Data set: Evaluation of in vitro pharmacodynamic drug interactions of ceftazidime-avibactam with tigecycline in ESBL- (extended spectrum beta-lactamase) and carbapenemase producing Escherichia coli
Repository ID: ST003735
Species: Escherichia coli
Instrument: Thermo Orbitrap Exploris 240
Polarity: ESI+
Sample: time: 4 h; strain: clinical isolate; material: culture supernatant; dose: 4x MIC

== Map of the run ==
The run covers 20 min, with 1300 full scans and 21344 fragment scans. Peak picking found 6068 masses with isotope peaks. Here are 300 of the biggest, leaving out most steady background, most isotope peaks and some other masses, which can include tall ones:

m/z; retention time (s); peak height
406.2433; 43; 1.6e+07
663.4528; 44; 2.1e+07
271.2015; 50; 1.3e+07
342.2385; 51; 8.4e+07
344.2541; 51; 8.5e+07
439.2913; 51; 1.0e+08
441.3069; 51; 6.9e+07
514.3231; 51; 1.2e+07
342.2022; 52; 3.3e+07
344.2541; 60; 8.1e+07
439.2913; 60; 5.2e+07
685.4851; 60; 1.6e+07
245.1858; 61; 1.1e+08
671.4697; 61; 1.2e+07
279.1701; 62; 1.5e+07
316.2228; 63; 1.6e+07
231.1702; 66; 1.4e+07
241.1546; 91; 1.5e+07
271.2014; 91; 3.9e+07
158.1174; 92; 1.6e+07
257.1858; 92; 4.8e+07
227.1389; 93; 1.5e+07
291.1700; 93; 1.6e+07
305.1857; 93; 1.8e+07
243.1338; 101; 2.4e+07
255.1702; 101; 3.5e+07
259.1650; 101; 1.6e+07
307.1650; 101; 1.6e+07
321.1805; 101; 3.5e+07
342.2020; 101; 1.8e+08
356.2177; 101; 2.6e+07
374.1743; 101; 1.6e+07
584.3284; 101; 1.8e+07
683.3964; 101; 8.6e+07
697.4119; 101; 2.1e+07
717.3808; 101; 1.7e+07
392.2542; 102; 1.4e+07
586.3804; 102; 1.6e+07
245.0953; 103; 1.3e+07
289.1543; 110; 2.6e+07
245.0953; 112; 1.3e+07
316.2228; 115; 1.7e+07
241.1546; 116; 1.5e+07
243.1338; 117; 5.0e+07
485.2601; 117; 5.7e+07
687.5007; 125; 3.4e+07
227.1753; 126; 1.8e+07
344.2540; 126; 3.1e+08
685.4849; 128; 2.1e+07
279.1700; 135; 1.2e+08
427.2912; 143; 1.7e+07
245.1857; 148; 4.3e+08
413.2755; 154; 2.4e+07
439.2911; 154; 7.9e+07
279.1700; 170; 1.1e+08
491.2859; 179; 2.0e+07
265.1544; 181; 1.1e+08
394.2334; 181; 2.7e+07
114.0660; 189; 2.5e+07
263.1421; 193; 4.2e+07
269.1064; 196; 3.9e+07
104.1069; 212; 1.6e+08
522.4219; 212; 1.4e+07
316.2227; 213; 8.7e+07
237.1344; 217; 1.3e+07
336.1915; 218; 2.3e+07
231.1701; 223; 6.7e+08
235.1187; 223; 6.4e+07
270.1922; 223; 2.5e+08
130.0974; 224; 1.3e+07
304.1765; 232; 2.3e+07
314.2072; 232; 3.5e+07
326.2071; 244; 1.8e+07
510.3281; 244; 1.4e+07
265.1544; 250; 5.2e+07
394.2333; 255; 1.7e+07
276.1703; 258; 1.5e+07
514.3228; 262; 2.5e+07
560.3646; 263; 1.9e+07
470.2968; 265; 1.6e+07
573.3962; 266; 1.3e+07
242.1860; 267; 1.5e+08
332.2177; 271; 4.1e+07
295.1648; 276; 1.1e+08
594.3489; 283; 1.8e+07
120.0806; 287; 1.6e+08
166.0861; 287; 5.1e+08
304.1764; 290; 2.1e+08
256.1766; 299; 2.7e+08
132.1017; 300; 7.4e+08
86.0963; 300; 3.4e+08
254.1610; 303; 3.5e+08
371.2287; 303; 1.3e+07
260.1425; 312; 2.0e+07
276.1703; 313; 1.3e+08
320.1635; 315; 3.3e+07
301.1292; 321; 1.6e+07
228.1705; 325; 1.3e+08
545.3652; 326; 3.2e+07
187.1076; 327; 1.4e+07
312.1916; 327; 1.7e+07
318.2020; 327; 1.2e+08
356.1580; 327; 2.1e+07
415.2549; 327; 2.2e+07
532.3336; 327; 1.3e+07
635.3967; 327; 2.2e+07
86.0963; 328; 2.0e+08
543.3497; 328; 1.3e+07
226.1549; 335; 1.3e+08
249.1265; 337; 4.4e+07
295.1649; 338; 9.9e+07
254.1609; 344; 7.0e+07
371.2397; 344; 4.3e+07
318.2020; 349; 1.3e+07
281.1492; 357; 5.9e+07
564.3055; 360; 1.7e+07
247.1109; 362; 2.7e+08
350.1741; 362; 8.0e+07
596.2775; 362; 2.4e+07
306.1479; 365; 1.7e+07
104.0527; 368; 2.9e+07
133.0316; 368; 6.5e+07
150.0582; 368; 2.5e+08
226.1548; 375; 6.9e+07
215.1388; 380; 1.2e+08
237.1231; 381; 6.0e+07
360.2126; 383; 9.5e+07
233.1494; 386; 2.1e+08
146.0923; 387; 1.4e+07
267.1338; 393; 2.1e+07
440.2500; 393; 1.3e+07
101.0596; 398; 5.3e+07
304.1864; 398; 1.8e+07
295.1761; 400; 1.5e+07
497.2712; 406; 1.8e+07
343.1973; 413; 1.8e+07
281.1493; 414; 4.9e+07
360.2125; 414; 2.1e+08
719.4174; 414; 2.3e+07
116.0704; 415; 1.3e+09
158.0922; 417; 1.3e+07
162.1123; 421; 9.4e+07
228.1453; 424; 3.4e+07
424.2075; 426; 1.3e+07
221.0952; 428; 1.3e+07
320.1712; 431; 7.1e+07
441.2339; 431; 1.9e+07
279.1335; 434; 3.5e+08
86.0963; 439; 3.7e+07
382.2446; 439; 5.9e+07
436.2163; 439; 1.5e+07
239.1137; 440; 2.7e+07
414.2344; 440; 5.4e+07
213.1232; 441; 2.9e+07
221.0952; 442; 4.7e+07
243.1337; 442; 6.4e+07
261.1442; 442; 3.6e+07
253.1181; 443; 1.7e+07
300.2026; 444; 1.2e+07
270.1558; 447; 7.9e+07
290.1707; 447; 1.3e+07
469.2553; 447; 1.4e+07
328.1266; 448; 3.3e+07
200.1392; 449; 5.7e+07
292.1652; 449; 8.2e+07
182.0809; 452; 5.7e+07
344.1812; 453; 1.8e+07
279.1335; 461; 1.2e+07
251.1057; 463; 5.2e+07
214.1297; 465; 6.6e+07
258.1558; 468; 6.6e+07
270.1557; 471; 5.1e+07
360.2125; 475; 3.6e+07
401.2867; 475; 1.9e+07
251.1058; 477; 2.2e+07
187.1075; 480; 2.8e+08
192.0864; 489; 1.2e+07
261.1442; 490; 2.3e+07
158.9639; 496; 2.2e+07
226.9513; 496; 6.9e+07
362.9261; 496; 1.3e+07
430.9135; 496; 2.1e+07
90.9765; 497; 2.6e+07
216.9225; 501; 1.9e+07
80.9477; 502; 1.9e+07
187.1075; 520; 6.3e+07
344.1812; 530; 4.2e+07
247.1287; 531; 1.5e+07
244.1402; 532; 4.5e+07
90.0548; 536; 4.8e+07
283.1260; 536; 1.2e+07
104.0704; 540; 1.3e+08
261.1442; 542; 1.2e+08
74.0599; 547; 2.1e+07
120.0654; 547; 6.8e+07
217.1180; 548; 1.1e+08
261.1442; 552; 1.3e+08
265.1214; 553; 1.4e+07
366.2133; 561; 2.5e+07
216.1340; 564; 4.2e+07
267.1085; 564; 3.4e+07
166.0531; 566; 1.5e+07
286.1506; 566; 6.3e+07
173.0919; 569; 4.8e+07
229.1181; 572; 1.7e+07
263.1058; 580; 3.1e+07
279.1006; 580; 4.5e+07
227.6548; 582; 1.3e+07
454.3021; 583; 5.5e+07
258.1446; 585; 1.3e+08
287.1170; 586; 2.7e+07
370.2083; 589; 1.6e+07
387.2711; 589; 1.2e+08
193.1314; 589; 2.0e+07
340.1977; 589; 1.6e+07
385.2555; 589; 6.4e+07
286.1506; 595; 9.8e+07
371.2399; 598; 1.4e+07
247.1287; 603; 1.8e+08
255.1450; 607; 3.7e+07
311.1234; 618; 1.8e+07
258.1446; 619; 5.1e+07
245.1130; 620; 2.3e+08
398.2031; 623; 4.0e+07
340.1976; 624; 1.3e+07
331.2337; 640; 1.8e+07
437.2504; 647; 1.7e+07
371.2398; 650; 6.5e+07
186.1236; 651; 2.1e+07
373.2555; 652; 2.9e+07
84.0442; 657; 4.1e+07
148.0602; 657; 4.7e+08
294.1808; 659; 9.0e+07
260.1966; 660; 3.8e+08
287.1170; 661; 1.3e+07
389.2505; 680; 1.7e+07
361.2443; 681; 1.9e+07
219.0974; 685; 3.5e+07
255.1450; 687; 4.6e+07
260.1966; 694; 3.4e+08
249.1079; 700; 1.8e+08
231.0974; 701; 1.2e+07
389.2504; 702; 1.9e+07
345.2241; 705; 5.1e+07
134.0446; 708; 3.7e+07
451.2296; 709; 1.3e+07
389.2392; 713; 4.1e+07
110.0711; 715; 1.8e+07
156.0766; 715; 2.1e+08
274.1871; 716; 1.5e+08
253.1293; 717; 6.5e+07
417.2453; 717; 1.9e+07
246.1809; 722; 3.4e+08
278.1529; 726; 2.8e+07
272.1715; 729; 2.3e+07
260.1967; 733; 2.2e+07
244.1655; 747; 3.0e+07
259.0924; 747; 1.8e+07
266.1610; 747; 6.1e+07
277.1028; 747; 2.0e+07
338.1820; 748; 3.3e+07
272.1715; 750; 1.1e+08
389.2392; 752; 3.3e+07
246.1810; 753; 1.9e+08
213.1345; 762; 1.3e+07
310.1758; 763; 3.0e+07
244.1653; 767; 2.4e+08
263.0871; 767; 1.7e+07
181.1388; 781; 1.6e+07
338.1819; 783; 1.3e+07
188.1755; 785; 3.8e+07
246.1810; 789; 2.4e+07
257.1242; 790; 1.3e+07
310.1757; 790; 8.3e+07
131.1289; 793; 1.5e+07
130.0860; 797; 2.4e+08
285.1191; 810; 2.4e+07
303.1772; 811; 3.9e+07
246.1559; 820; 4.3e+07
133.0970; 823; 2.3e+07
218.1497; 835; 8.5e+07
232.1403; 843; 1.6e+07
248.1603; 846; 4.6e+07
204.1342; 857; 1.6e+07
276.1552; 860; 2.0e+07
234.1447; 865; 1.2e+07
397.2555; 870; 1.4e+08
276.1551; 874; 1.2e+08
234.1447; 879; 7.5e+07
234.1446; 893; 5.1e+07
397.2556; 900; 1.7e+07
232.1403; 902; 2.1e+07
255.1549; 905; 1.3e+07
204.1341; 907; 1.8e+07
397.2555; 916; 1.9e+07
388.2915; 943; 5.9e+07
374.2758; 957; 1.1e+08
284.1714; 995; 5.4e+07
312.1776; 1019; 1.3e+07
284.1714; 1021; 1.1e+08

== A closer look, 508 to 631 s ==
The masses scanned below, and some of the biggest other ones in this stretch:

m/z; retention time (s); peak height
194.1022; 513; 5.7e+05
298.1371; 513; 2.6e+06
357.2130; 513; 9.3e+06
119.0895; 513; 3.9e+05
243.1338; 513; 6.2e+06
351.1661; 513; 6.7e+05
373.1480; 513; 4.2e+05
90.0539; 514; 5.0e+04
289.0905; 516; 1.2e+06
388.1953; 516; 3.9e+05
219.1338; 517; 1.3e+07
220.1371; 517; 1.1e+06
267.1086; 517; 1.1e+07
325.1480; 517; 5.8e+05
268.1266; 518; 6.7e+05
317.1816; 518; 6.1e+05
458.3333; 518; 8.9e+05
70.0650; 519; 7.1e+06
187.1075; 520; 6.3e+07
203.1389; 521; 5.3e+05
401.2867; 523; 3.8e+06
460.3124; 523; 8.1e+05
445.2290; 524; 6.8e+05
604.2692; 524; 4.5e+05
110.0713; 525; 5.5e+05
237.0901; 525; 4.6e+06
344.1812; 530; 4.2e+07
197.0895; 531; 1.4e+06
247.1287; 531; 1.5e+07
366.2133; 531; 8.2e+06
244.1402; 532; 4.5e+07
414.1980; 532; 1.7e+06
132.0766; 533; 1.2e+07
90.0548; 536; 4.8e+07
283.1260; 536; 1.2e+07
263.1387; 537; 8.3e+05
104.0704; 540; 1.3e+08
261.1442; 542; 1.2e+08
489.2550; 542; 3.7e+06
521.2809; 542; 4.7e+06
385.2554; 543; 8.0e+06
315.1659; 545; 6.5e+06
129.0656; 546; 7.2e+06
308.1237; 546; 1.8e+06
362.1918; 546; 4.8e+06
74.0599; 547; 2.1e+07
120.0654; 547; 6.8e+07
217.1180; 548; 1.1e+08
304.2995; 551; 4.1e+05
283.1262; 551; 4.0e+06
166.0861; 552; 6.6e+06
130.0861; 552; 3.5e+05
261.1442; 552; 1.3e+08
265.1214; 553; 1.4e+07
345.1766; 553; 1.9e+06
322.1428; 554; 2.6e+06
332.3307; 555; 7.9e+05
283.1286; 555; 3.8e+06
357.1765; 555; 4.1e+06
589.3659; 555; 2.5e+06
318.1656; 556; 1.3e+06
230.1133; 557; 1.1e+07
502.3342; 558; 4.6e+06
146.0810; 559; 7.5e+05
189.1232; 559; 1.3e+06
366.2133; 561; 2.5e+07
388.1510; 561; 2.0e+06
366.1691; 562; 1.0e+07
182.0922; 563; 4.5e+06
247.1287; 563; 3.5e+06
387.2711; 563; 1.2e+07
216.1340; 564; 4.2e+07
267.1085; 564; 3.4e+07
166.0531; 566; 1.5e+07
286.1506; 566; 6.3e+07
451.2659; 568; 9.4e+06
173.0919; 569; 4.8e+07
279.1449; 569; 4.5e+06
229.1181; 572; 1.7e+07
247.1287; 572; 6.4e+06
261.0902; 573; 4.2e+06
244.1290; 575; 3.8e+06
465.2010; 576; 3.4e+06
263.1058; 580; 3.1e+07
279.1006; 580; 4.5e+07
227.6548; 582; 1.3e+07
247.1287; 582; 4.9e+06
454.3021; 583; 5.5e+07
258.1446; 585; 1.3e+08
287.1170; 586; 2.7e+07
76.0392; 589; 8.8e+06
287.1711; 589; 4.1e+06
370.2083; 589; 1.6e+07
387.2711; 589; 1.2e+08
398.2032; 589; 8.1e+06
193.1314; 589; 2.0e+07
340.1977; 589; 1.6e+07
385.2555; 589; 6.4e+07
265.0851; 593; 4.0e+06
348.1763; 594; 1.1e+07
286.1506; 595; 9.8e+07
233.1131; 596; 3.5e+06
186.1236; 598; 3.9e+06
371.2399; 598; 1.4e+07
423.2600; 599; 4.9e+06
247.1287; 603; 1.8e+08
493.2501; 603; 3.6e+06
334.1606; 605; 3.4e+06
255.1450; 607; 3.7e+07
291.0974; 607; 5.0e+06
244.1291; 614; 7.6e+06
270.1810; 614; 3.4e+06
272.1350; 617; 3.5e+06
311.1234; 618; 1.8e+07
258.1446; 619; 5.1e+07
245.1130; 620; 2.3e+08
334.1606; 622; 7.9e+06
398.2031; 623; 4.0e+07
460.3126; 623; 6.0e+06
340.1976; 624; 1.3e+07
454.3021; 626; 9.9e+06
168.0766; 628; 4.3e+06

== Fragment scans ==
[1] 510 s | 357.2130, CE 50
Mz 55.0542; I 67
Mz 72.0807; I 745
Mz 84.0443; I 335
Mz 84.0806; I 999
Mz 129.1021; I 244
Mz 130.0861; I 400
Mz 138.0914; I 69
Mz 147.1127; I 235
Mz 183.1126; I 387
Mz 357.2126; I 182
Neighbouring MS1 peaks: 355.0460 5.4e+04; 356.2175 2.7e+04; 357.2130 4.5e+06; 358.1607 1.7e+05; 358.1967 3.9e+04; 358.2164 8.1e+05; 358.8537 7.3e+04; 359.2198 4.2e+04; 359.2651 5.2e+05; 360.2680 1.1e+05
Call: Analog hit: PyroGlu-Pro-Lys | NCCCCC(NC(=O)C1CCCN1C(=O)C1CCC(=O)N1)C(=O)O | [M+H]+ | delta +2.0157 | +H2. That gives C16H28N4O5 ([M+H]+). Most simply two more hydrogens (a reduced form), position undetermined. The formula is firmer than the structure.
Peaks: m/z 72.0807 C4H10N+; m/z 84.0443 C4H6NO+; m/z 84.0806 C5H10N+; m/z 129.1021 C6H13N2O+; m/z 130.0861 C6H12NO2+; m/z 147.1127 C6H15N2O2+; m/z 183.1126 C9H15N2O2+; m/z 357.2126 C16H29N4O5+ (precursor)

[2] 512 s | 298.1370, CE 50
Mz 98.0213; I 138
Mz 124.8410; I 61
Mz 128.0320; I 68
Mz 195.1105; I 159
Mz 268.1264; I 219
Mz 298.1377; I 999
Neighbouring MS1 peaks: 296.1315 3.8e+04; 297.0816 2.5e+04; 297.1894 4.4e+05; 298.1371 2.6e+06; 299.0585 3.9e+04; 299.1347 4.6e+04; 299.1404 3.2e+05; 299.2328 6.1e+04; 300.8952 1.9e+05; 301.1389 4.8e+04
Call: Ion C11H21N3NaO5+, likely [M+Na]+ of C11H21N3O5; structure open.
Possible structures for C11H21N3O5 [M+Na]+ (probability): Ser-Ile-Gly, CCC(C)C(NC(=O)C(N)CO)C(=O)NCC(=O)O: 0.13; Ser-Leu-Gly, CC(C)CC(NC(=O)C(N)CO)C(=O)NCC(=O)O: 0.06; none of these: 0.81
Peaks: m/z 98.0213 C2H5NNaO2+; m/z 128.0320 C3H7NNaO3+; m/z 195.1105 C8H16N2NaO2+; m/z 268.1264 C10H19N3NaO4+; m/z 298.1377 C11H21N3NaO5+ (precursor)

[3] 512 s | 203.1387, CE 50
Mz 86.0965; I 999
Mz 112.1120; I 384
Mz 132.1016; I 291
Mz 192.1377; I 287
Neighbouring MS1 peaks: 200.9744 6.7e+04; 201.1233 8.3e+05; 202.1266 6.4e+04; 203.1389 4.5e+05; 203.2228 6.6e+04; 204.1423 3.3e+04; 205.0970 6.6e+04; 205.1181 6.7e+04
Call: Ion C9H19N2O3+, likely [M+H]+ of C9H18N2O3; structure open. Likely class: Carboxylic acids and derivatives.
Peaks: m/z 86.0965 C5H12N+; m/z 112.1120 C7H14N+; m/z 132.1016 C6H14NO2+

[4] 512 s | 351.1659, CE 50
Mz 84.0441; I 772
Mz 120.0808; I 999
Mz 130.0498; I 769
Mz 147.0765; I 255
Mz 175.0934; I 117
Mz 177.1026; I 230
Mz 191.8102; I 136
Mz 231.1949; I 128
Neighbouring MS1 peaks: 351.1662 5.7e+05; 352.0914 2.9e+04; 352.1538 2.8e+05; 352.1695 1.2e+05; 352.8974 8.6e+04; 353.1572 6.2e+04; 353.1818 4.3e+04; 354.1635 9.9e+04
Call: [M+H]+ of C16H22N4O5; probably Gly-Phe-Gln, NCC(=O)NC(Cc1ccccc1)C(=O)NC(CCC(N)=O)C(=O)O or a near isomer. Likely class: Carboxylic acids and derivatives.
Peaks: m/z 84.0441 C4H6NO+; m/z 120.0808 C8H10N+; m/z 130.0498 C5H8NO3+; m/z 147.0765 C5H11N2O3+; m/z 177.1026 C10H13N2O+

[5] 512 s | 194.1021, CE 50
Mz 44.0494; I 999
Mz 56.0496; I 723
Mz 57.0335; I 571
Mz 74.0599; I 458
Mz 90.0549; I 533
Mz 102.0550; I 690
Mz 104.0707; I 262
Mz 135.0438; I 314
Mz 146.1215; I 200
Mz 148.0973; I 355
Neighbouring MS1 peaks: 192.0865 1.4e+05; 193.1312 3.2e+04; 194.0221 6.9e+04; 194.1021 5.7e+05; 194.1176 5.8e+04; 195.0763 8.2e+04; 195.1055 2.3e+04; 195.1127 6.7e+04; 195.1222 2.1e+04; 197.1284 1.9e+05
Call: Ion C7H16NO5+, likely [M+H]+ of C7H15NO5; structure open. Likely class: Carboxylic acids and derivatives.
Possible structures for C7H15NO5 [M+H]+ (probability): CC(NCC(O)C(O)CO)C(=O)O: 0.32; CC(NC(CO)(CO)CO)C(=O)O: 0.16; CC(O)C(=O)NC(CO)(CO)CO: 0.04; none of these: 0.48
Peaks: m/z 44.0494 C2H6N+; m/z 56.0496 C3H6N+; m/z 57.0335 C3H5O+; m/z 74.0599 C3H8NO+; m/z 90.0549 C3H8NO2+; m/z 102.0550 C4H8NO2+; m/z 104.0707 C4H10NO2+; m/z 148.0973 C6H14NO3+

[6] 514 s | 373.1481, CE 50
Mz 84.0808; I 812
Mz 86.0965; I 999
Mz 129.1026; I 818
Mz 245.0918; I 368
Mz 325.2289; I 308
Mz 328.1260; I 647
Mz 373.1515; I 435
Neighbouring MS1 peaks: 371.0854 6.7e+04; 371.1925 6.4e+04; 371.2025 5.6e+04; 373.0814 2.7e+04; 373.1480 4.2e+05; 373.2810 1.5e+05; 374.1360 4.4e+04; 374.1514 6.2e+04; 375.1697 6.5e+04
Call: Comes out with scan 4, and the two masses fit one molecule, C16H22N4O5, as [M+H]+ there and [M+Na]+ here. So this ion is probably C16H22N4NaO5+.
Peaks: m/z 84.0808 C5H10N+; m/z 86.0965 C5H12N+; m/z 129.1026 C6H13N2O+; m/z 245.0918 C13H13N2O3+; m/z 328.1260 C15H19N3NaO4+; m/z 373.1515 C16H22N4NaO5+ (precursor)

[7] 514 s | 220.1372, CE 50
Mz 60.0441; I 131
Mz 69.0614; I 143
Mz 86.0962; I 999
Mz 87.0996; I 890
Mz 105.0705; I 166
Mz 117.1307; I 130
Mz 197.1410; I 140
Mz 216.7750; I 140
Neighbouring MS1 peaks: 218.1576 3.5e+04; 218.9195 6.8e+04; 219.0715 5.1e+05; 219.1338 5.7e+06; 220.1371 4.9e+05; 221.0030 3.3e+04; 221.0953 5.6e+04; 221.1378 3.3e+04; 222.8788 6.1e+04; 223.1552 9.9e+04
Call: The ion is C9H19N2O4+. The selected precursor is its M+1 isotope peak.

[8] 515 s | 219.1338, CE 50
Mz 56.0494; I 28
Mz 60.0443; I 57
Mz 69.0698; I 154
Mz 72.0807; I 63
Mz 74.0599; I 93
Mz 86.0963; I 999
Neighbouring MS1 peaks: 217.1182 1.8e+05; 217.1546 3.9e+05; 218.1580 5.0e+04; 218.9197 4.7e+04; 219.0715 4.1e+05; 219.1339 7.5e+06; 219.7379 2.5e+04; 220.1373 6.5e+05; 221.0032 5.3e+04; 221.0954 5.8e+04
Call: Ion C9H19N2O4+, likely [M+H]+ of C9H18N2O4; structure open. Likely class: Carboxylic acids and derivatives.
Possible structures for C9H18N2O4 [M+H]+ (probability): isoleucylserine, CCC(C)C(N)C(=O)NC(CO)C(=O)O: 0.26; Leu-Ser, CC(C)CC(N)C(=O)NC(CO)C(=O)O: 0.06; none of these: 0.68
Peaks: m/z 60.0443 C2H6NO+; m/z 69.0698 C5H9+; m/z 72.0807 C4H10N+; m/z 74.0599 C3H8NO+; m/z 86.0963 C5H12N+

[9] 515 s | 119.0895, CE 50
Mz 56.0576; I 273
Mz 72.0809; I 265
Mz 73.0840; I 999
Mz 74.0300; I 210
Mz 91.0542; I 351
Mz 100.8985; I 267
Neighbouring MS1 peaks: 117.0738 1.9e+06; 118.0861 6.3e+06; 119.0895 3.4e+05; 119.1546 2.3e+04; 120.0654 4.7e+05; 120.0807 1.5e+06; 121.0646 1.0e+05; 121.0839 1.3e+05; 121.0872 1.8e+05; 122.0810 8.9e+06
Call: Neutral losses: CH2O2 to 73.0840.

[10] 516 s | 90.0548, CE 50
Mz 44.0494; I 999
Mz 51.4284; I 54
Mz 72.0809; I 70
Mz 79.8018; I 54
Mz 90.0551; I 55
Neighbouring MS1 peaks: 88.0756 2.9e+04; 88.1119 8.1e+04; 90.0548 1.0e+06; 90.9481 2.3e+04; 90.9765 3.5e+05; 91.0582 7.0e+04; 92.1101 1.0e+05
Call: Ion C3H8NO2+, likely [M+H]+ of C3H7NO2; structure open. Likely class: Carboxylic acids and derivatives.
Possible structures for C3H7NO2 [M+H]+ (probability): Alanine, CC(N)C(=O)O: 0.26; Sarcosine, CNCC(=O)O: 0.13; none of these: 0.61
Peaks: m/z 44.0494 C2H6N+; m/z 90.0551 C3H8NO2+ (precursor)

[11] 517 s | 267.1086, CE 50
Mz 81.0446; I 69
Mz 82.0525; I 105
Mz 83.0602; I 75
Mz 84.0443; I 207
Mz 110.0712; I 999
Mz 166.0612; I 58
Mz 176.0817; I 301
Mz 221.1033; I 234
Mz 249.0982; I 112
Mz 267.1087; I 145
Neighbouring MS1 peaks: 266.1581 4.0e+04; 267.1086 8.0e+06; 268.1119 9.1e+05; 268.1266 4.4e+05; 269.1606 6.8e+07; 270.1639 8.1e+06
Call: [M+H]+ of C11H14N4O4; a weak lead is O=C1CCC(C(=O)NC(Cc2cnc[nH]2)C(=O)O)N1 or something close to it. Likely class: Carboxylic acids and derivatives.
Possible structures for C11H14N4O4 [M+H]+ (probability): O=C1CCC(C(=O)NC(Cc2cnc[nH]2)C(=O)O)N1: 0.36; none of these: 0.64
Peaks: m/z 81.0446 C4H5N2+; m/z 83.0602 C4H7N2+; m/z 84.0443 C4H6NO+; m/z 110.0712 C5H8N3+; m/z 166.0612 C7H8N3O2+; m/z 176.0817 C9H10N3O+; m/z 221.1033 C10H13N4O2+; m/z 249.0982 C11H13N4O3+; m/z 267.1087 C11H15N4O4+ (precursor)

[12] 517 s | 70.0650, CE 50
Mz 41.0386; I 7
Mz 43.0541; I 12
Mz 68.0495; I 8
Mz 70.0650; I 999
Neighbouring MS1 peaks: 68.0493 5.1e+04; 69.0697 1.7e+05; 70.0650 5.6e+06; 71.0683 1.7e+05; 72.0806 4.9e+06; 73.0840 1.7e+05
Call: The ion is C4H8N+.
Peaks: m/z 41.0386 C3H5+; m/z 43.0541 C3H7+; m/z 70.0650 C4H8N+ (precursor)

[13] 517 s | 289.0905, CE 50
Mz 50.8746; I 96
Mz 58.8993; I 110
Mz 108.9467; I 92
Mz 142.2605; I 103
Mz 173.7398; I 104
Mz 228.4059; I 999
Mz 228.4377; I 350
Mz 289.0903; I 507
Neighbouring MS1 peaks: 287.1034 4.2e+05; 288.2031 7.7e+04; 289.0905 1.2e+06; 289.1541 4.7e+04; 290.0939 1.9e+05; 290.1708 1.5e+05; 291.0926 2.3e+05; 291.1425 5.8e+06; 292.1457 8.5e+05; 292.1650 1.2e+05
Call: Elutes with scan 11, and the two masses fit one molecule, C11H14N4O4, as [M+H]+ there and [M+Na]+ here. That would make the ion C11H14N4NaO4+.

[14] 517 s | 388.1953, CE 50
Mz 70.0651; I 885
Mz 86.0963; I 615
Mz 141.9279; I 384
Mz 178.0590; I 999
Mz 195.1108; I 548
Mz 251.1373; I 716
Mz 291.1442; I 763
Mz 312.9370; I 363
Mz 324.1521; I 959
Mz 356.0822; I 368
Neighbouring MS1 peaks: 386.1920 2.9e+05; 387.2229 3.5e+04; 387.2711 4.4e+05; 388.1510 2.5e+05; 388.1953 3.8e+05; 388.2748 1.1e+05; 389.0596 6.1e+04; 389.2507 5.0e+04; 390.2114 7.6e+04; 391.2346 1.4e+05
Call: Ion C17H27N5NaO4+, likely [M+Na]+ of C17H27N5O4; structure open.
Possible structures for C17H27N5O4 [M+Na]+ (probability): CCC(C)C(N)C(=O)NC(Cc1cnc[nH]1)C(=O)N1CCCC1C(=O)O: 0.16; CC(C)CC(N)C(=O)NC(Cc1cnc[nH]1)C(=O)N1CCCC1C(=O)O: 0.06; none of these: 0.78
Peaks: m/z 70.0651 C4H8N+; m/z 86.0963 C5H12N+; m/z 178.0590 C6H9N3NaO2+; m/z 195.1108 C8H16N2NaO2+

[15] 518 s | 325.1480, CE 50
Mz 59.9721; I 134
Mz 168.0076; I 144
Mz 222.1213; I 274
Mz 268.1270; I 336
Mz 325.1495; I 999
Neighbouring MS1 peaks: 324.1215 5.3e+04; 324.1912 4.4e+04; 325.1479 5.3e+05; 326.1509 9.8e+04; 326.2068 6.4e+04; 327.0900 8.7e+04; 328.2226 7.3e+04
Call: Ion C12H22N4NaO5+, likely [M+Na]+ of C12H22N4O5; structure open.
Peaks: m/z 222.1213 C9H17N3NaO2+; m/z 268.1270 C10H19N3NaO4+; m/z 325.1495 C12H22N4NaO5+ (precursor)

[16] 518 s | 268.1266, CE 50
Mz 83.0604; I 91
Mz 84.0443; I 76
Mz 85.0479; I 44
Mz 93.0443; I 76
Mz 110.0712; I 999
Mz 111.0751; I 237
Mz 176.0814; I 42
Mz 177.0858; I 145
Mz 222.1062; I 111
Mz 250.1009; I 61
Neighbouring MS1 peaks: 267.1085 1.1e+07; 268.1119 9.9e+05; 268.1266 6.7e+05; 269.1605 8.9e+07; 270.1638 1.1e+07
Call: Comes out with scan 15, whose fragments include this mass, so it may be a piece formed before the scan. Going by this scan only: The ion is C10H19N3NaO4+. This ion alone may not settle the call.
Peaks: m/z 83.0604 C4H7N2+; m/z 84.0443 C4H6NO+; m/z 93.0443 C5H5N2+; m/z 110.0712 C5H8N3+; m/z 176.0814 C9H10N3O+

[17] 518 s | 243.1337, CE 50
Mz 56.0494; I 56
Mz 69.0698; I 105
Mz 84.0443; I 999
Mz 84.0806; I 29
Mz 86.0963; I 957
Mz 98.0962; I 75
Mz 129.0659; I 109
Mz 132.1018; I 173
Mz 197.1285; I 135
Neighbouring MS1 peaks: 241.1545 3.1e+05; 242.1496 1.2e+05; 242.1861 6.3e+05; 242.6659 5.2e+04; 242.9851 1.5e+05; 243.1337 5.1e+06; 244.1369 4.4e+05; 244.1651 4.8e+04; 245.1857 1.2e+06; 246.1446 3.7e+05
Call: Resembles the [M+H]+ spectrum of Pyroglutamylvaline (CC(C)C(NC(=O)C1CCC(=O)N1)C(=O)O, m/z 229.1183); the precursor differs by +CH2. That gives C11H18N2O4 ([M+H]+). Treat the relationship as a lead only.
Peaks: m/z 56.0494 C3H6N+; m/z 69.0698 C5H9+; m/z 84.0443 C4H6NO+; m/z 84.0806 C5H10N+; m/z 86.0963 C5H12N+; m/z 129.0659 C5H9N2O2+; m/z 132.1018 C6H14NO2+; m/z 197.1285 C10H17N2O2+

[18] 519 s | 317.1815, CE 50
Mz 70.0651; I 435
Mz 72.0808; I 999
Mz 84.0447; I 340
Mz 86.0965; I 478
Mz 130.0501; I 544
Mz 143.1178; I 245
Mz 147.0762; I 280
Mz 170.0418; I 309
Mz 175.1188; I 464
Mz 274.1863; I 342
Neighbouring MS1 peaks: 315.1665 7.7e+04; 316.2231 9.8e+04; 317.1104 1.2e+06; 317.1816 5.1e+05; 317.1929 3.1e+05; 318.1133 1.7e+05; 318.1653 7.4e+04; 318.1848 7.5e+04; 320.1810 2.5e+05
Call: Ion C13H25N4O5+, likely [M+H]+ of C13H24N4O5; structure open.
Peaks: m/z 70.0651 C4H8N+; m/z 72.0808 C4H10N+; m/z 84.0447 C4H6NO+; m/z 86.0965 C5H12N+; m/z 130.0501 C5H8NO3+; m/z 143.1178 C7H15N2O+; m/z 147.0762 C5H11N2O3+; m/z 175.1188 C6H15N4O2+

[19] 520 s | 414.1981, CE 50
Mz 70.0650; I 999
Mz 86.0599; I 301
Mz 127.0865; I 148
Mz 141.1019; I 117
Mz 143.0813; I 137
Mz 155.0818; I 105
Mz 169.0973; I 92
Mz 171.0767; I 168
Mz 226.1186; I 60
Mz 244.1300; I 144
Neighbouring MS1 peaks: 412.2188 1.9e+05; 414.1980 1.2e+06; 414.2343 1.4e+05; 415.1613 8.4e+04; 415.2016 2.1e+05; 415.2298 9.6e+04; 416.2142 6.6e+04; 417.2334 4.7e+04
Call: Ion C17H28N5O7+, likely [M+H]+ of C17H27N5O7; structure open. Likely class: Polypeptides.
Possible structures for C17H27N5O7 [M+H]+ (probability): CC(NC(=O)C1CCCN1C(=O)CNC(=O)C1CC(O)CN1)C(=O)NCC(=O)O (in silico): 0.17; none of these: 0.83
Peaks: m/z 70.0650 C4H8N+; m/z 86.0599 C4H8NO+; m/z 127.0865 C6H11N2O+; m/z 141.1019 C7H13N2O+; m/z 143.0813 C6H11N2O2+; m/z 155.0818 C7H11N2O2+; m/z 169.0973 C8H13N2O2+; m/z 171.0767 C7H11N2O3+; m/z 226.1186 C10H16N3O3+

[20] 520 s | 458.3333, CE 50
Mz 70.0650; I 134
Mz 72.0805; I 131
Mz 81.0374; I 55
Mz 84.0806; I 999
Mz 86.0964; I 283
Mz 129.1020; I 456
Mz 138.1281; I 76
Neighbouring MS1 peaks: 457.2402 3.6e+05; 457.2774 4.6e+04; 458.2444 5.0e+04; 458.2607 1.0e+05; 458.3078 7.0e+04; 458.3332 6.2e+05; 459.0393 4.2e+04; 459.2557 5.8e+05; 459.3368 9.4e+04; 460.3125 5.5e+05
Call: The ion is C22H44N5O5+. Likely class: Polypeptides.
Peaks: m/z 70.0650 C4H8N+; m/z 72.0805 C4H10N+; m/z 84.0806 C5H10N+; m/z 86.0964 C5H12N+; m/z 129.1020 C6H13N2O+; m/z 138.1281 C9H16N+

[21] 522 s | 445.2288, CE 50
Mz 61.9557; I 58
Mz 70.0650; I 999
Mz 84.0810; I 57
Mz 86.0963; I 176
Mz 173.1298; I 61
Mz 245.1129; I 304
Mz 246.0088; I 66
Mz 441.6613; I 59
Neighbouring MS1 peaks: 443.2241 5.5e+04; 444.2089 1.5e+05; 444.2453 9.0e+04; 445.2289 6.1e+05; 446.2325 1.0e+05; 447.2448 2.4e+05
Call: Ion C19H33N4O8+, likely [M+H]+ of C19H32N4O8; structure open. Likely class: Polypeptides.
Peaks: m/z 70.0650 C4H8N+; m/z 84.0810 C5H10N+; m/z 86.0963 C5H12N+; m/z 245.1129 C10H17N2O5+

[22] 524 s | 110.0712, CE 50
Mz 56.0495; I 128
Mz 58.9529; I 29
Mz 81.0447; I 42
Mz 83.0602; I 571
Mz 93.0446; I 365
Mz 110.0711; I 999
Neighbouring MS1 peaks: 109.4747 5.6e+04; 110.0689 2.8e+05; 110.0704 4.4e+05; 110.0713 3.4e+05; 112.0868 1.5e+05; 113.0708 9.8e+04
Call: The ion is C5H8N3+. May be an in-source fragment.
Peaks: m/z 56.0495 C3H6N+; m/z 81.0447 C4H5N2+; m/z 83.0602 C4H7N2+; m/z 93.0446 C5H5N2+; m/z 110.0711 C5H8N3+ (precursor)

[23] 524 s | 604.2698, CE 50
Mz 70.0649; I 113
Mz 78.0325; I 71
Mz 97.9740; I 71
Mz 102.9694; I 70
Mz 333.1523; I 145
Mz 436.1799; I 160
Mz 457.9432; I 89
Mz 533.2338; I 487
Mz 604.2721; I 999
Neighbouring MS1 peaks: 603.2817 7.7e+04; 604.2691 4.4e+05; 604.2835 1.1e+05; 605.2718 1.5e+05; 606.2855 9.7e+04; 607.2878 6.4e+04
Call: Ion C25H39N7NaO9+, likely [M+Na]+ of C25H39N7O9; structure open. Likely class: Polypeptides.
Peaks: m/z 70.0649 C4H8N+; m/z 436.1799 C17H27N5NaO7+; m/z 604.2721 C25H39N7NaO9+ (precursor)

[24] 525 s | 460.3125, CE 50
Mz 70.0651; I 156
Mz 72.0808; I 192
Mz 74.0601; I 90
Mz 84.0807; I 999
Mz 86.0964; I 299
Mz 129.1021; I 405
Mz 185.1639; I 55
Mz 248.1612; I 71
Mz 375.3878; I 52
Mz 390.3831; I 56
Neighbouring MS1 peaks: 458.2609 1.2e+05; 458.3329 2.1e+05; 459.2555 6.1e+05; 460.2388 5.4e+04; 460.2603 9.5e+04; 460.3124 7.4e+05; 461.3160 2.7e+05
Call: Ion C21H42N5O6+, likely [M+H]+ of C21H41N5O6; structure open. Likely class: Polypeptides.
Peaks: m/z 70.0651 C4H8N+; m/z 72.0808 C4H10N+; m/z 74.0601 C3H8NO+; m/z 84.0807 C5H10N+; m/z 86.0964 C5H12N+; m/z 129.1021 C6H13N2O+; m/z 185.1639 C10H21N2O+

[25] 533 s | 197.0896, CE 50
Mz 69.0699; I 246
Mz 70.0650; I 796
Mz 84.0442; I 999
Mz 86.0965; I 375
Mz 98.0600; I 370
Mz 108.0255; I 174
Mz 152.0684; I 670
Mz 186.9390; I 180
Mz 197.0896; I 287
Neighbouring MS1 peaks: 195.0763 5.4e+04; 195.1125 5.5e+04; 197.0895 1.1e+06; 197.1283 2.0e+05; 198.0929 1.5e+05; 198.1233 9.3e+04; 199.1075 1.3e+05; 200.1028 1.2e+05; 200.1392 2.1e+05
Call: The ion is C7H14N2NaO3+. This ion alone may not settle the call.
Peaks: m/z 69.0699 C5H9+; m/z 70.0650 C4H8N+; m/z 84.0442 C4H6NO+; m/z 86.0965 C5H12N+; m/z 98.0600 C5H8NO+; m/z 152.0684 C6H11NNaO2+; m/z 197.0896 C7H14N2NaO3+ (precursor)

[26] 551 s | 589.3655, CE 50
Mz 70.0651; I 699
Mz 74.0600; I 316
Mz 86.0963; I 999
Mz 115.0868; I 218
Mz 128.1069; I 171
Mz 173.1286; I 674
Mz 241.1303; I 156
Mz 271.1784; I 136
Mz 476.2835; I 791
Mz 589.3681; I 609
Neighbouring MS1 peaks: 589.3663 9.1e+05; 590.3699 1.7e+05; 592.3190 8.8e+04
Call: Ion C25H49N8O8+, likely [M+H]+ of C25H48N8O8; structure open. Likely class: Carboxylic acids and derivatives.
Peaks: m/z 70.0651 C4H8N+; m/z 74.0600 C3H8NO+; m/z 86.0963 C5H12N+; m/z 115.0868 C5H11N2O+; m/z 128.1069 C7H14NO+; m/z 173.1286 C8H17N2O2+; m/z 589.3681 C25H49N8O8+ (precursor)

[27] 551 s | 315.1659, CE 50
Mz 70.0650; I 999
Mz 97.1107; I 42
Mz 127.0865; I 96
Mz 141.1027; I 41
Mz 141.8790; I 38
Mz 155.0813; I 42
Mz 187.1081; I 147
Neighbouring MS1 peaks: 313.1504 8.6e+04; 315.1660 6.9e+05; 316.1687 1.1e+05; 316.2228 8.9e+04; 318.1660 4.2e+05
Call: Ion C13H23N4O5+, likely [M+H]+ of C13H22N4O5; structure open. Likely class: Polypeptides.
Possible structures for C13H22N4O5 [M+H]+ (probability): CC(N)C(=O)NCC(=O)N1CCCC1C(=O)NC(C)C(=O)O (in silico): 0.21; none of these: 0.79
Peaks: m/z 70.0650 C4H8N+; m/z 127.0865 C6H11N2O+; m/z 141.1027 C7H13N2O+; m/z 155.0813 C7H11N2O2+; m/z 187.1081 C8H15N2O3+

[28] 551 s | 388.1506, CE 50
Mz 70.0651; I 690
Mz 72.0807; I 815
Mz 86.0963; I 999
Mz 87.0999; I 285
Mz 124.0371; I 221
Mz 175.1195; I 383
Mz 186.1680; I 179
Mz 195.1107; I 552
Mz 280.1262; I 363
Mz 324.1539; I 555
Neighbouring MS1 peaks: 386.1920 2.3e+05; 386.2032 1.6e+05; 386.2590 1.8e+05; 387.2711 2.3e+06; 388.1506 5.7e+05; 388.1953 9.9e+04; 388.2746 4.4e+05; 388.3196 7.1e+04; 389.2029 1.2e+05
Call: Ion C14H27N3NaO6S+, likely [M+Na]+ of C14H27N3O6S; structure open.
Peaks: m/z 70.0651 C4H8N+; m/z 72.0807 C4H10N+; m/z 86.0963 C5H12N+; m/z 124.0371 C4H7NNaO2+; m/z 175.1195 C9H16N2Na+; m/z 195.1107 C8H16N2NaO2+; m/z 280.1262 C11H19N3NaO4+

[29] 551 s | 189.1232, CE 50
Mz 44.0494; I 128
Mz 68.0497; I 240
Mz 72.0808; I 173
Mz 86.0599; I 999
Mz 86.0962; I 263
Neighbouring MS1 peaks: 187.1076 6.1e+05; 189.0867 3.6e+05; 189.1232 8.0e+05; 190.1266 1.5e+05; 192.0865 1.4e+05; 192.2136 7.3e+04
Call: Ion C8H17N2O3+, likely [M+H]+ of C8H16N2O3; structure open. Likely class: Carboxylic acids and derivatives.
Peaks: m/z 44.0494 C2H6N+; m/z 68.0497 C4H6N+; m/z 72.0808 C4H10N+; m/z 86.0599 C4H8NO+; m/z 86.0962 C5H12N+

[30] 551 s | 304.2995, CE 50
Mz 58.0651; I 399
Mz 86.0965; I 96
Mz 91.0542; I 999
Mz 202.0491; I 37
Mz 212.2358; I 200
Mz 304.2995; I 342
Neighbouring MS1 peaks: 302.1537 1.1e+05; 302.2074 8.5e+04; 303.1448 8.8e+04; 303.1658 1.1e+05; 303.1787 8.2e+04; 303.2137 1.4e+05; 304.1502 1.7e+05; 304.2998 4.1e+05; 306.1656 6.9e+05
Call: Benzododecinium, CCCCCCCCCCCC[N+](C)(C)Cc1ccccc1 or a close isomer (C21H38N, [M]+). Likely class: Benzene and substituted derivatives.
Peaks: m/z 58.0651 C3H8N+; m/z 86.0965 C5H12N+; m/z 91.0542 C7H7+; m/z 304.2995 C21H38N+ (precursor)

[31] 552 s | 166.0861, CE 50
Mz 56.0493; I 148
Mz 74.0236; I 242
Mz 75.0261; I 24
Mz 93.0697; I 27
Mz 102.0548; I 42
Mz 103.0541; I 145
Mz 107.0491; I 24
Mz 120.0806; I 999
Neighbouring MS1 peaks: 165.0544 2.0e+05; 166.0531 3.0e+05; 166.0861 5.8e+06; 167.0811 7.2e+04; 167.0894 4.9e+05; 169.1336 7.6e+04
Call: The ion is C9H12NO2+. Likely class: Carboxylic acids and derivatives.
Peaks: m/z 56.0493 C3H6N+; m/z 74.0236 C2H4NO2+; m/z 102.0548 C4H8NO2+; m/z 103.0541 C8H7+; m/z 120.0806 C8H10N+

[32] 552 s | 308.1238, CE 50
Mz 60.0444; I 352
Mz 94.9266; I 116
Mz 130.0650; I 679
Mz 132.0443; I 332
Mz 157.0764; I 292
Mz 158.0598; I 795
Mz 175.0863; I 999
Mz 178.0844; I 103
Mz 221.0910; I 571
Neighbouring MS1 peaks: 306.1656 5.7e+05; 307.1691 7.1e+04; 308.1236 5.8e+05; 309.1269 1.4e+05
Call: Ion C14H18N3O5+, likely [M+H]+ of C14H17N3O5; structure open. Likely class: Carboxylic acids and derivatives.
Possible structures for C14H17N3O5 [M+H]+ (probability): NC(CO)C(=O)NC(CC1C(=O)Nc2ccccc21)C(=O)O (in silico): 0.12; NC(CC1C(=O)Nc2ccccc21)C(=O)NC(CO)C(=O)O (in silico): 0.05; none of these: 0.83
Peaks: m/z 60.0444 C2H6NO+; m/z 130.0650 C9H8N+; m/z 132.0443 C8H6NO+; m/z 157.0764 C10H9N2+; m/z 158.0598 C10H8NO+; m/z 175.0863 C10H11N2O+; m/z 221.0910 C11H13N2O3+

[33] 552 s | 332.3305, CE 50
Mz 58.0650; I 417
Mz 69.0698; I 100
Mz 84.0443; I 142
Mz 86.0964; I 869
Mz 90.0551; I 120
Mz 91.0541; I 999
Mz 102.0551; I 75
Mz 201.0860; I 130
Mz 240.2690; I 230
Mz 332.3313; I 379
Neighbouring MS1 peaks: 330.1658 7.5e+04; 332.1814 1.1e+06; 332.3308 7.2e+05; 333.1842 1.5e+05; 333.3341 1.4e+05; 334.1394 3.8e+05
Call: Benzyl-dimethyl-tetradecylammonium, CCCCCCCCCCCCCC[N+](C)(C)Cc1ccccc1 or a close isomer (C23H42N, [M]+). Likely class: Benzene and substituted derivatives.
Peaks: m/z 58.0650 C3H8N+; m/z 69.0698 C5H9+; m/z 86.0964 C5H12N+; m/z 91.0541 C7H7+; m/z 240.2690 C16H34N+; m/z 332.3313 C23H42N+ (precursor)

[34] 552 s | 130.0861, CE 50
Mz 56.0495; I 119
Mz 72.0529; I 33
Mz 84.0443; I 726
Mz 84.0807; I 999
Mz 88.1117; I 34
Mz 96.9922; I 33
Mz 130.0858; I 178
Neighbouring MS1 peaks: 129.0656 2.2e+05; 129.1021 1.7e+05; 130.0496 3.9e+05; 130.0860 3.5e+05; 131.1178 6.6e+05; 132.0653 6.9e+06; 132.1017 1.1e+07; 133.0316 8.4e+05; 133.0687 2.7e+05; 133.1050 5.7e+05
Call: The ion is C6H12NO2+. Likely class: Carboxylic acids and derivatives. May be an in-source fragment.
Peaks: m/z 56.0495 C3H6N+; m/z 84.0443 C4H6NO+; m/z 84.0807 C5H10N+; m/z 130.0858 C6H12NO2+ (precursor)

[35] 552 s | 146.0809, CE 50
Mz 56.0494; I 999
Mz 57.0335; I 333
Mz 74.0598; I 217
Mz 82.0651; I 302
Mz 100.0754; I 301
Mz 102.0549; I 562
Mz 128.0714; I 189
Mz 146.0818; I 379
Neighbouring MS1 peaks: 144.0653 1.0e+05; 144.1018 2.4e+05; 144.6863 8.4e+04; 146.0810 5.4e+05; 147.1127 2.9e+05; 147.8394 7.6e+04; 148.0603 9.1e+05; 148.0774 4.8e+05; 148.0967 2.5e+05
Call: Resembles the [M+H]+ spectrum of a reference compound (CC(=O)NC(C(=O)O)C(C)O, m/z 162.0761); the precursor differs by -O. Likely C6H11NO3, observed as [M+H]+. The formula is firmer than the structure.
Peaks: m/z 56.0494 C3H6N+; m/z 57.0335 C3H5O+; m/z 74.0598 C3H8NO+; m/z 82.0651 C5H8N+; m/z 100.0754 C5H10NO+; m/z 102.0549 C4H8NO2+; m/z 128.0714 C6H10NO2+; m/z 146.0818 C6H12NO3+ (precursor)

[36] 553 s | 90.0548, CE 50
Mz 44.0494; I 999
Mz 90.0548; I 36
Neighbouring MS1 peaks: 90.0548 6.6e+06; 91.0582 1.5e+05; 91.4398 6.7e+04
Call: Ion C3H8NO2+, likely [M+H]+ of C3H7NO2; structure open. Likely class: Carboxylic acids and derivatives.
Possible structures for C3H7NO2 [M+H]+ (probability): Alanine, CC(N)C(=O)O: 0.26; Sarcosine, CNCC(=O)O: 0.13; none of these: 0.61
Peaks: m/z 44.0494 C2H6N+; m/z 90.0548 C3H8NO2+ (precursor)

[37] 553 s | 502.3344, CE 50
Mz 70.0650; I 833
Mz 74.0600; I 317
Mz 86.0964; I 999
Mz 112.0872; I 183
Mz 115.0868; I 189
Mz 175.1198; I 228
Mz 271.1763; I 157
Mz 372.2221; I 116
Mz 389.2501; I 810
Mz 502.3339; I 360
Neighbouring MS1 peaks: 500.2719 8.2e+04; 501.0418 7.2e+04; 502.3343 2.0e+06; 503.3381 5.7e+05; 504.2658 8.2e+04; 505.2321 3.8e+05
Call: Ion C22H44N7O6+, likely [M+H]+ of C22H43N7O6; structure open.
Peaks: m/z 70.0650 C4H8N+; m/z 74.0600 C3H8NO+; m/z 86.0964 C5H12N+; m/z 112.0872 C5H10N3+; m/z 115.0868 C5H11N2O+; m/z 271.1763 C12H23N4O3+; m/z 389.2501 C16H33N6O5+; m/z 502.3339 C22H44N7O6+ (precursor)

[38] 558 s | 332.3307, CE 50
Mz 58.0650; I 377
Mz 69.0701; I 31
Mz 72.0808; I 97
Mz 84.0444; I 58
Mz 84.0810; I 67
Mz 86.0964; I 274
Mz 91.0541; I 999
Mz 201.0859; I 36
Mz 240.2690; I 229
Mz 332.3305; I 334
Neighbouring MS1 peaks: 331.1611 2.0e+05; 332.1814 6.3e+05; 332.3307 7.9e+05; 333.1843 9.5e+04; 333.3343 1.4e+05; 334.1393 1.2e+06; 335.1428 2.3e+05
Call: The ion is C23H42N+. Likely class: Benzene and substituted derivatives.
Peaks: m/z 58.0650 C3H8N+; m/z 72.0808 C4H10N+; m/z 84.0810 C5H10N+; m/z 86.0964 C5H12N+; m/z 91.0541 C7H7+; m/z 240.2690 C16H34N+; m/z 332.3305 C23H42N+ (precursor)

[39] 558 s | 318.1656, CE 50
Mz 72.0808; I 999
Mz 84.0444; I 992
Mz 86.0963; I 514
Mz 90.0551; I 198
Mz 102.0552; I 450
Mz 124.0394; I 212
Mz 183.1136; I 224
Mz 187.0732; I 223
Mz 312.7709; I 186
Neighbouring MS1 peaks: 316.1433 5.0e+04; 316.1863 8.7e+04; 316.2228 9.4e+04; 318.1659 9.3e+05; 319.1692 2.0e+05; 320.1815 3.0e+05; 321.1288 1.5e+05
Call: Ion C13H24N3O6+, likely [M+H]+ of C13H23N3O6; structure open.
Possible structures for C13H23N3O6 [M+H]+ (probability): Glu-Val-Ala, CC(NC(=O)C(NC(=O)C(N)CCC(=O)O)C(C)C)C(=O)O: 0.21; none of these: 0.79
Peaks: m/z 72.0808 C4H10N+; m/z 84.0444 C4H6NO+; m/z 86.0963 C5H12N+; m/z 90.0551 C3H8NO2+; m/z 102.0552 C4H8NO2+; m/z 124.0394 C6H6NO2+; m/z 183.1136 C9H15N2O2+; m/z 187.0732 C10H9N3O+•

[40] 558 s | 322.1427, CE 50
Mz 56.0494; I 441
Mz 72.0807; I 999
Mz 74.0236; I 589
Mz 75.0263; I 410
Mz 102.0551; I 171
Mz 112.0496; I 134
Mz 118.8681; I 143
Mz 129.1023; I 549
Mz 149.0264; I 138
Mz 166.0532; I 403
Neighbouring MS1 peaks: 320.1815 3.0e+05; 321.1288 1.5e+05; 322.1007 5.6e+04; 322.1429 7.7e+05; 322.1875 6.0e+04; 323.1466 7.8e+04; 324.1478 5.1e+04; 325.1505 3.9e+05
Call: Ion C12H24N3O5S+, likely [M+H]+ of C12H23N3O5S; structure open. Likely class: Polypeptides.
Possible structures for C12H23N3O5S [M+H]+ (probability): CC(C)C(NC(=O)CN)C(=O)NC(CCS(C)=O)C(=O)O (in silico): 0.11; CC(C)C(N)C(=O)NCC(=O)NC(CCS(C)=O)C(=O)O (in silico): 0.03; none of these: 0.86
Peaks: m/z 56.0494 C3H6N+; m/z 72.0807 C4H10N+; m/z 74.0236 C2H4NO2+; m/z 75.0263 C3H7S+; m/z 102.0551 C4H8NO2+; m/z 112.0496 C4H6N3O+; m/z 129.1023 C6H13N2O+; m/z 149.0264 C5H9O3S+; m/z 166.0532 C5H12NO3S+

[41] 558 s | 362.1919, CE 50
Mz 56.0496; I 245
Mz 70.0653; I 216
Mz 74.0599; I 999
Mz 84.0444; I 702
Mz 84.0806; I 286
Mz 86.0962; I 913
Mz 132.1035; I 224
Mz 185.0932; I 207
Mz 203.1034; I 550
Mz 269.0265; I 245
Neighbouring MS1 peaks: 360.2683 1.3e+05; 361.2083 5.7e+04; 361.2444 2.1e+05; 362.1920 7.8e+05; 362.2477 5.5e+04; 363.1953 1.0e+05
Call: Ion C15H28N3O7+, likely [M+H]+ of C15H27N3O7; structure open. Likely class: Polypeptides.
Peaks: m/z 56.0496 C3H6N+; m/z 70.0653 C4H8N+; m/z 74.0599 C3H8NO+; m/z 84.0444 C4H6NO+; m/z 84.0806 C5H10N+; m/z 86.0962 C5H12N+; m/z 203.1034 C8H15N2O4+

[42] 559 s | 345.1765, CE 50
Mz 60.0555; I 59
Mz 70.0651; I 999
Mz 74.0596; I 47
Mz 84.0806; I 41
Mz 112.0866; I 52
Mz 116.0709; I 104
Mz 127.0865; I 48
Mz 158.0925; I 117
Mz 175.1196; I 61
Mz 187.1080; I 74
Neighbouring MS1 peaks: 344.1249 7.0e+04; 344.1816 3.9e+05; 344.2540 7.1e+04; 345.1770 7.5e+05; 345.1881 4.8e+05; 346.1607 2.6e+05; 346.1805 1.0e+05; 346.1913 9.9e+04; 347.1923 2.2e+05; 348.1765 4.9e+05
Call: Ion C14H25N4O6+, likely [M+H]+ of C14H24N4O6; structure open. Likely class: Polypeptides.
Possible structures for C14H24N4O6 [M+H]+ (probability): CC(NC(=O)C1CCCN1C(=O)CNC(=O)C(N)C(C)O)C(=O)O (in silico): 0.18; none of these: 0.82
Peaks: m/z 70.0651 C4H8N+; m/z 74.0596 C3H8NO+; m/z 84.0806 C5H10N+; m/z 112.0866 C5H10N3+; m/z 116.0709 C5H10NO2+; m/z 127.0865 C6H11N2O+; m/z 158.0925 C6H12N3O2+; m/z 175.1196 C6H15N4O2+; m/z 187.1080 C8H15N2O3+

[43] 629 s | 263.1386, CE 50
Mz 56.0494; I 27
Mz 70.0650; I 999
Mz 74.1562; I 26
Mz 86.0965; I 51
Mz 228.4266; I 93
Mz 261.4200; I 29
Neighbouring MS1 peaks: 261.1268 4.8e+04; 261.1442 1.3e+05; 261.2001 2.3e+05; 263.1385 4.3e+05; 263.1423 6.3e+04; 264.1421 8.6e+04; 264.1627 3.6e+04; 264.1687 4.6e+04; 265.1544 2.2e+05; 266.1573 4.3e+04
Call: Best ion formula, uncertain: C14H19N2O3+. May be an in-source fragment.
Peaks: m/z 70.0650 C4H8N+; m/z 86.0965 C5H12N+

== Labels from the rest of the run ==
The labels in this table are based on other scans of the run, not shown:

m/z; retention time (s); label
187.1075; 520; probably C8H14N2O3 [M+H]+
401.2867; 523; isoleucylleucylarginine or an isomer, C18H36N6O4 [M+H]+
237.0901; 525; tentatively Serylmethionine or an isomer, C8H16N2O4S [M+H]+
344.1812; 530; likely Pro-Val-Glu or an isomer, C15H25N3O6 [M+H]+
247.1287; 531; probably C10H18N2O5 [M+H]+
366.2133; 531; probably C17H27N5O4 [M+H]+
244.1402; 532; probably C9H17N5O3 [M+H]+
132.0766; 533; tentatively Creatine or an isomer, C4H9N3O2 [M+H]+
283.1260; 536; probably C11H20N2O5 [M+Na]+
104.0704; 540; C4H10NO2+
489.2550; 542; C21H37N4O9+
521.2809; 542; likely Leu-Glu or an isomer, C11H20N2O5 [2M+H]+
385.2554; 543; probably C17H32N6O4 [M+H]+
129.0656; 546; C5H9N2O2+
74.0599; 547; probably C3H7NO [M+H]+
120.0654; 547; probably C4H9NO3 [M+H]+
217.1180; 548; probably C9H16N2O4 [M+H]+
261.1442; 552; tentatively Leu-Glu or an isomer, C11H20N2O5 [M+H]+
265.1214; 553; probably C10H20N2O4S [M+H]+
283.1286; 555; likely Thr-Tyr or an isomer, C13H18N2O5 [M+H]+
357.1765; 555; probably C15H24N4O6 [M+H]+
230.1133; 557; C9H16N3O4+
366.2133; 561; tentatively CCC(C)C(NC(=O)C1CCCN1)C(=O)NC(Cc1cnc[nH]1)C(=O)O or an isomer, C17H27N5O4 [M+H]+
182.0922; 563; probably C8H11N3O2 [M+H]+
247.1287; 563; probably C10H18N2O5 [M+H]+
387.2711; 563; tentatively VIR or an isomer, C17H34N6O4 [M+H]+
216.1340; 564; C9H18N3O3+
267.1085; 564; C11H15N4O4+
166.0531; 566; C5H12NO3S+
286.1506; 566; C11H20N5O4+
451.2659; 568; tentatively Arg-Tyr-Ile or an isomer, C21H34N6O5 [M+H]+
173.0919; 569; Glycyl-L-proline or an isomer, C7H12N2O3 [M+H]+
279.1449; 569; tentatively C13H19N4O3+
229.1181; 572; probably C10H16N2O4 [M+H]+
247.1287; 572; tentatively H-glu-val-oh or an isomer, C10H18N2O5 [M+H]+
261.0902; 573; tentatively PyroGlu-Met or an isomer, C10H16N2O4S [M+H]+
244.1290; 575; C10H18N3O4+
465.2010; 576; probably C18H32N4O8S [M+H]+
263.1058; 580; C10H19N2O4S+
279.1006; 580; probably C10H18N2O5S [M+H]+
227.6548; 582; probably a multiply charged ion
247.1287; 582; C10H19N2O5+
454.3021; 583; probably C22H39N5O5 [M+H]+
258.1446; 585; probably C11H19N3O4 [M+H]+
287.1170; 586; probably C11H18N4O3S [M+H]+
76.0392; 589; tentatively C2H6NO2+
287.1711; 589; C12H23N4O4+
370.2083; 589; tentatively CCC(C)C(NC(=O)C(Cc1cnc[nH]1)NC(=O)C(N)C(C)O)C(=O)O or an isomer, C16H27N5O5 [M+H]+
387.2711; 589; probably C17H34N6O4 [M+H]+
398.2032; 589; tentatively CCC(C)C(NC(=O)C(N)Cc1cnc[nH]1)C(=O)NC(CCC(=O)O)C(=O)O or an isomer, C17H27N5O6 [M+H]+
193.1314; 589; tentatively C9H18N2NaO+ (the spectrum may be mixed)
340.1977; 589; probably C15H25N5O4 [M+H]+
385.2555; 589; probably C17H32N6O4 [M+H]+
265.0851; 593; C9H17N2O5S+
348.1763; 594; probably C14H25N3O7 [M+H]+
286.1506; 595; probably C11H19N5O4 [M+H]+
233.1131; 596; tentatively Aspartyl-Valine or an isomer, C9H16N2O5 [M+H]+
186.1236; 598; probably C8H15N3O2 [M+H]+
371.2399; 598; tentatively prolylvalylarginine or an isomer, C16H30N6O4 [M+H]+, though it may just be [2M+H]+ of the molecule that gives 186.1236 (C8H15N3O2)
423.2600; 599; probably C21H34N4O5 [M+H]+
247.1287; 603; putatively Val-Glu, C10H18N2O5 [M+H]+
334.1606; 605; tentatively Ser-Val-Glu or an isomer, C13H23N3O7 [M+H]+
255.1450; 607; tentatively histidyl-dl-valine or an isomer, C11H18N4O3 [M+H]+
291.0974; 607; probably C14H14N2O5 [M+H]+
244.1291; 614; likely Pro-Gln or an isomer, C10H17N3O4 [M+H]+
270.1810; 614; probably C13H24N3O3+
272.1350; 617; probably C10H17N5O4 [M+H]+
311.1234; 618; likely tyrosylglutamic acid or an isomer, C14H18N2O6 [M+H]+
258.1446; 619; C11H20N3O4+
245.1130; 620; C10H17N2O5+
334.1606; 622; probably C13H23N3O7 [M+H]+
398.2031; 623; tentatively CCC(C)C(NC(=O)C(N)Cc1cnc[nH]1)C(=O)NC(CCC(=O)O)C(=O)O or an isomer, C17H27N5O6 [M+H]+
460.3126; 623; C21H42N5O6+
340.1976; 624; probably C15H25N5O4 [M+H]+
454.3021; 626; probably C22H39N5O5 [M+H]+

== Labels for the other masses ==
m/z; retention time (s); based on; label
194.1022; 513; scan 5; probably C7H15NO5 [M+H]+
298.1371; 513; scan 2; probably C11H21N3O5 [M+Na]+
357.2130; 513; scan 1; probably C16H28N4O5 [M+H]+
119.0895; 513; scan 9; unknown
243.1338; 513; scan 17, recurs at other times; probably C11H18N2O4 [M+H]+ (perhaps background, or a peak's tail)
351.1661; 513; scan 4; likely Gly-Phe-Gln or an isomer, C16H22N4O5 [M+H]+
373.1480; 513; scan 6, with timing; probably [M+Na]+ of the molecule that gives 351.1661 (likely Gly-Phe-Gln or an isomer)
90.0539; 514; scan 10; probably C3H7NO2 [M+H]+
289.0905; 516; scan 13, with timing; probably [M+Na]+ of the molecule that gives 267.1086 (tentatively O=C1CCC(C(=O)NC(Cc2cnc[nH]2)C(=O)O)N1 or an isomer)
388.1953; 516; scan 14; probably C17H27N5O4 [M+Na]+
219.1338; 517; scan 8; probably C9H18N2O4 [M+H]+
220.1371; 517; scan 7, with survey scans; probably an isotope peak of 219.1338
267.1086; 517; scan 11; tentatively O=C1CCC(C(=O)NC(Cc2cnc[nH]2)C(=O)O)N1 or an isomer, C11H14N4O4 [M+H]+
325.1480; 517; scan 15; probably C12H22N4O5 [M+Na]+
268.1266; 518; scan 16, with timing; C10H19N3NaO4+, probably an in-source fragment of the molecule that gives 325.1480 (C12H22N4O5)
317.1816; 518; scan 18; probably C13H24N4O5 [M+H]+
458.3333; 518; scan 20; C22H44N5O5+
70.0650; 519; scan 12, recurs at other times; C4H8N+ (perhaps background, or a peak's tail)
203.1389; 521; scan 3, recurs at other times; probably C9H18N2O3 [M+H]+ (perhaps background, or a peak's tail)
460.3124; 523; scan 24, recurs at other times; probably C21H41N5O6 [M+H]+ (perhaps background, or a peak's tail)
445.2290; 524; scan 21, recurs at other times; probably C19H32N4O8 [M+H]+ (perhaps background, or a peak's tail)
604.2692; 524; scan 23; probably C25H39N7O9 [M+Na]+
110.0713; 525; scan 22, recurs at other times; C5H8N3+ (perhaps background, or a peak's tail)
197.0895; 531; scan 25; probably C7H14N2NaO3+
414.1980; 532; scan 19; probably C17H27N5O7 [M+H]+
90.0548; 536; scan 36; probably C3H7NO2 [M+H]+
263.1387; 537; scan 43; tentatively C14H19N2O3+
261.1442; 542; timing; probably [M+H]+ of the molecule that gives 521.2809 (likely Leu-Glu or an isomer)
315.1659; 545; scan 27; probably C13H22N4O5 [M+H]+
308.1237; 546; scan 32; probably C14H17N3O5 [M+H]+
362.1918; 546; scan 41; probably C15H27N3O7 [M+H]+
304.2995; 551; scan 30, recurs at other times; Benzododecinium or an isomer, C21H38N [M]+, usually a lab contaminant (perhaps background, or a peak's tail)
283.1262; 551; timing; probably [M+Na]+ of the molecule that gives 261.1442 (tentatively Leu-Glu or an isomer)
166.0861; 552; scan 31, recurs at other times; C9H12NO2+ (perhaps background, or a peak's tail)
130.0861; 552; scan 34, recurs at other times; C6H12NO2+ (perhaps background, or a peak's tail)
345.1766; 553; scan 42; probably C14H24N4O6 [M+H]+
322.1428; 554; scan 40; probably C12H23N3O5S [M+H]+
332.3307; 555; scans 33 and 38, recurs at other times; Benzyl-dimethyl-tetradecylammonium or an isomer, C23H42N [M]+, usually a lab contaminant (perhaps background, or a peak's tail)
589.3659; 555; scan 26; probably C25H48N8O8 [M+H]+
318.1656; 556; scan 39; probably C13H23N3O6 [M+H]+
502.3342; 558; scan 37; probably C22H43N7O6 [M+H]+
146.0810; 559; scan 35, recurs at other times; probably C6H11NO3 [M+H]+ (perhaps background, or a peak's tail)
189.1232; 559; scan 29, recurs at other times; probably C8H16N2O3 [M+H]+ (perhaps background, or a peak's tail)
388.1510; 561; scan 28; probably C14H27N3O6S [M+Na]+
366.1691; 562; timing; probably [M+H]+ of the molecule that gives 388.1510 (C14H27N3O6S)
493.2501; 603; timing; probably [2M+H]+ of the molecule that gives 247.1287 (putatively Val-Glu)
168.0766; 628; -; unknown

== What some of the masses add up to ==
- At 513 s, 2 masses probably come from one molecule, likely Gly-Phe-Gln or an isomer (C16H22N4O5): 351.1661 [M+H]+ and 373.1480 [M+Na]+.
- At 517 s, 2 masses probably come from one molecule, tentatively O=C1CCC(C(=O)NC(Cc2cnc[nH]2)C(=O)O)N1 or an isomer (C11H14N4O4): 267.1086 [M+H]+ and 289.0905 [M+Na]+.
- At 517 s, 2 masses probably come from one molecule, C12H22N4O5: 325.1480 [M+Na]+ and 268.1266 fragment.
- At 542 s, 2 masses probably come from one molecule, likely Leu-Glu or an isomer (C11H20N2O5): 521.2809 [2M+H]+ and 261.1442 [M+H]+.
- At 552 s, 2 masses probably come from one molecule, tentatively Leu-Glu or an isomer (C11H20N2O5): 261.1442 [M+H]+ and 283.1262 [M+Na]+.
- At 561 s, 2 masses probably come from one molecule, C14H27N3O6S: 388.1510 [M+Na]+ and 366.1691 [M+H]+.
- At 603 s, 2 masses probably come from one molecule, putatively Val-Glu (C10H18N2O5): 247.1287 [M+H]+ and 493.2501 [2M+H]+.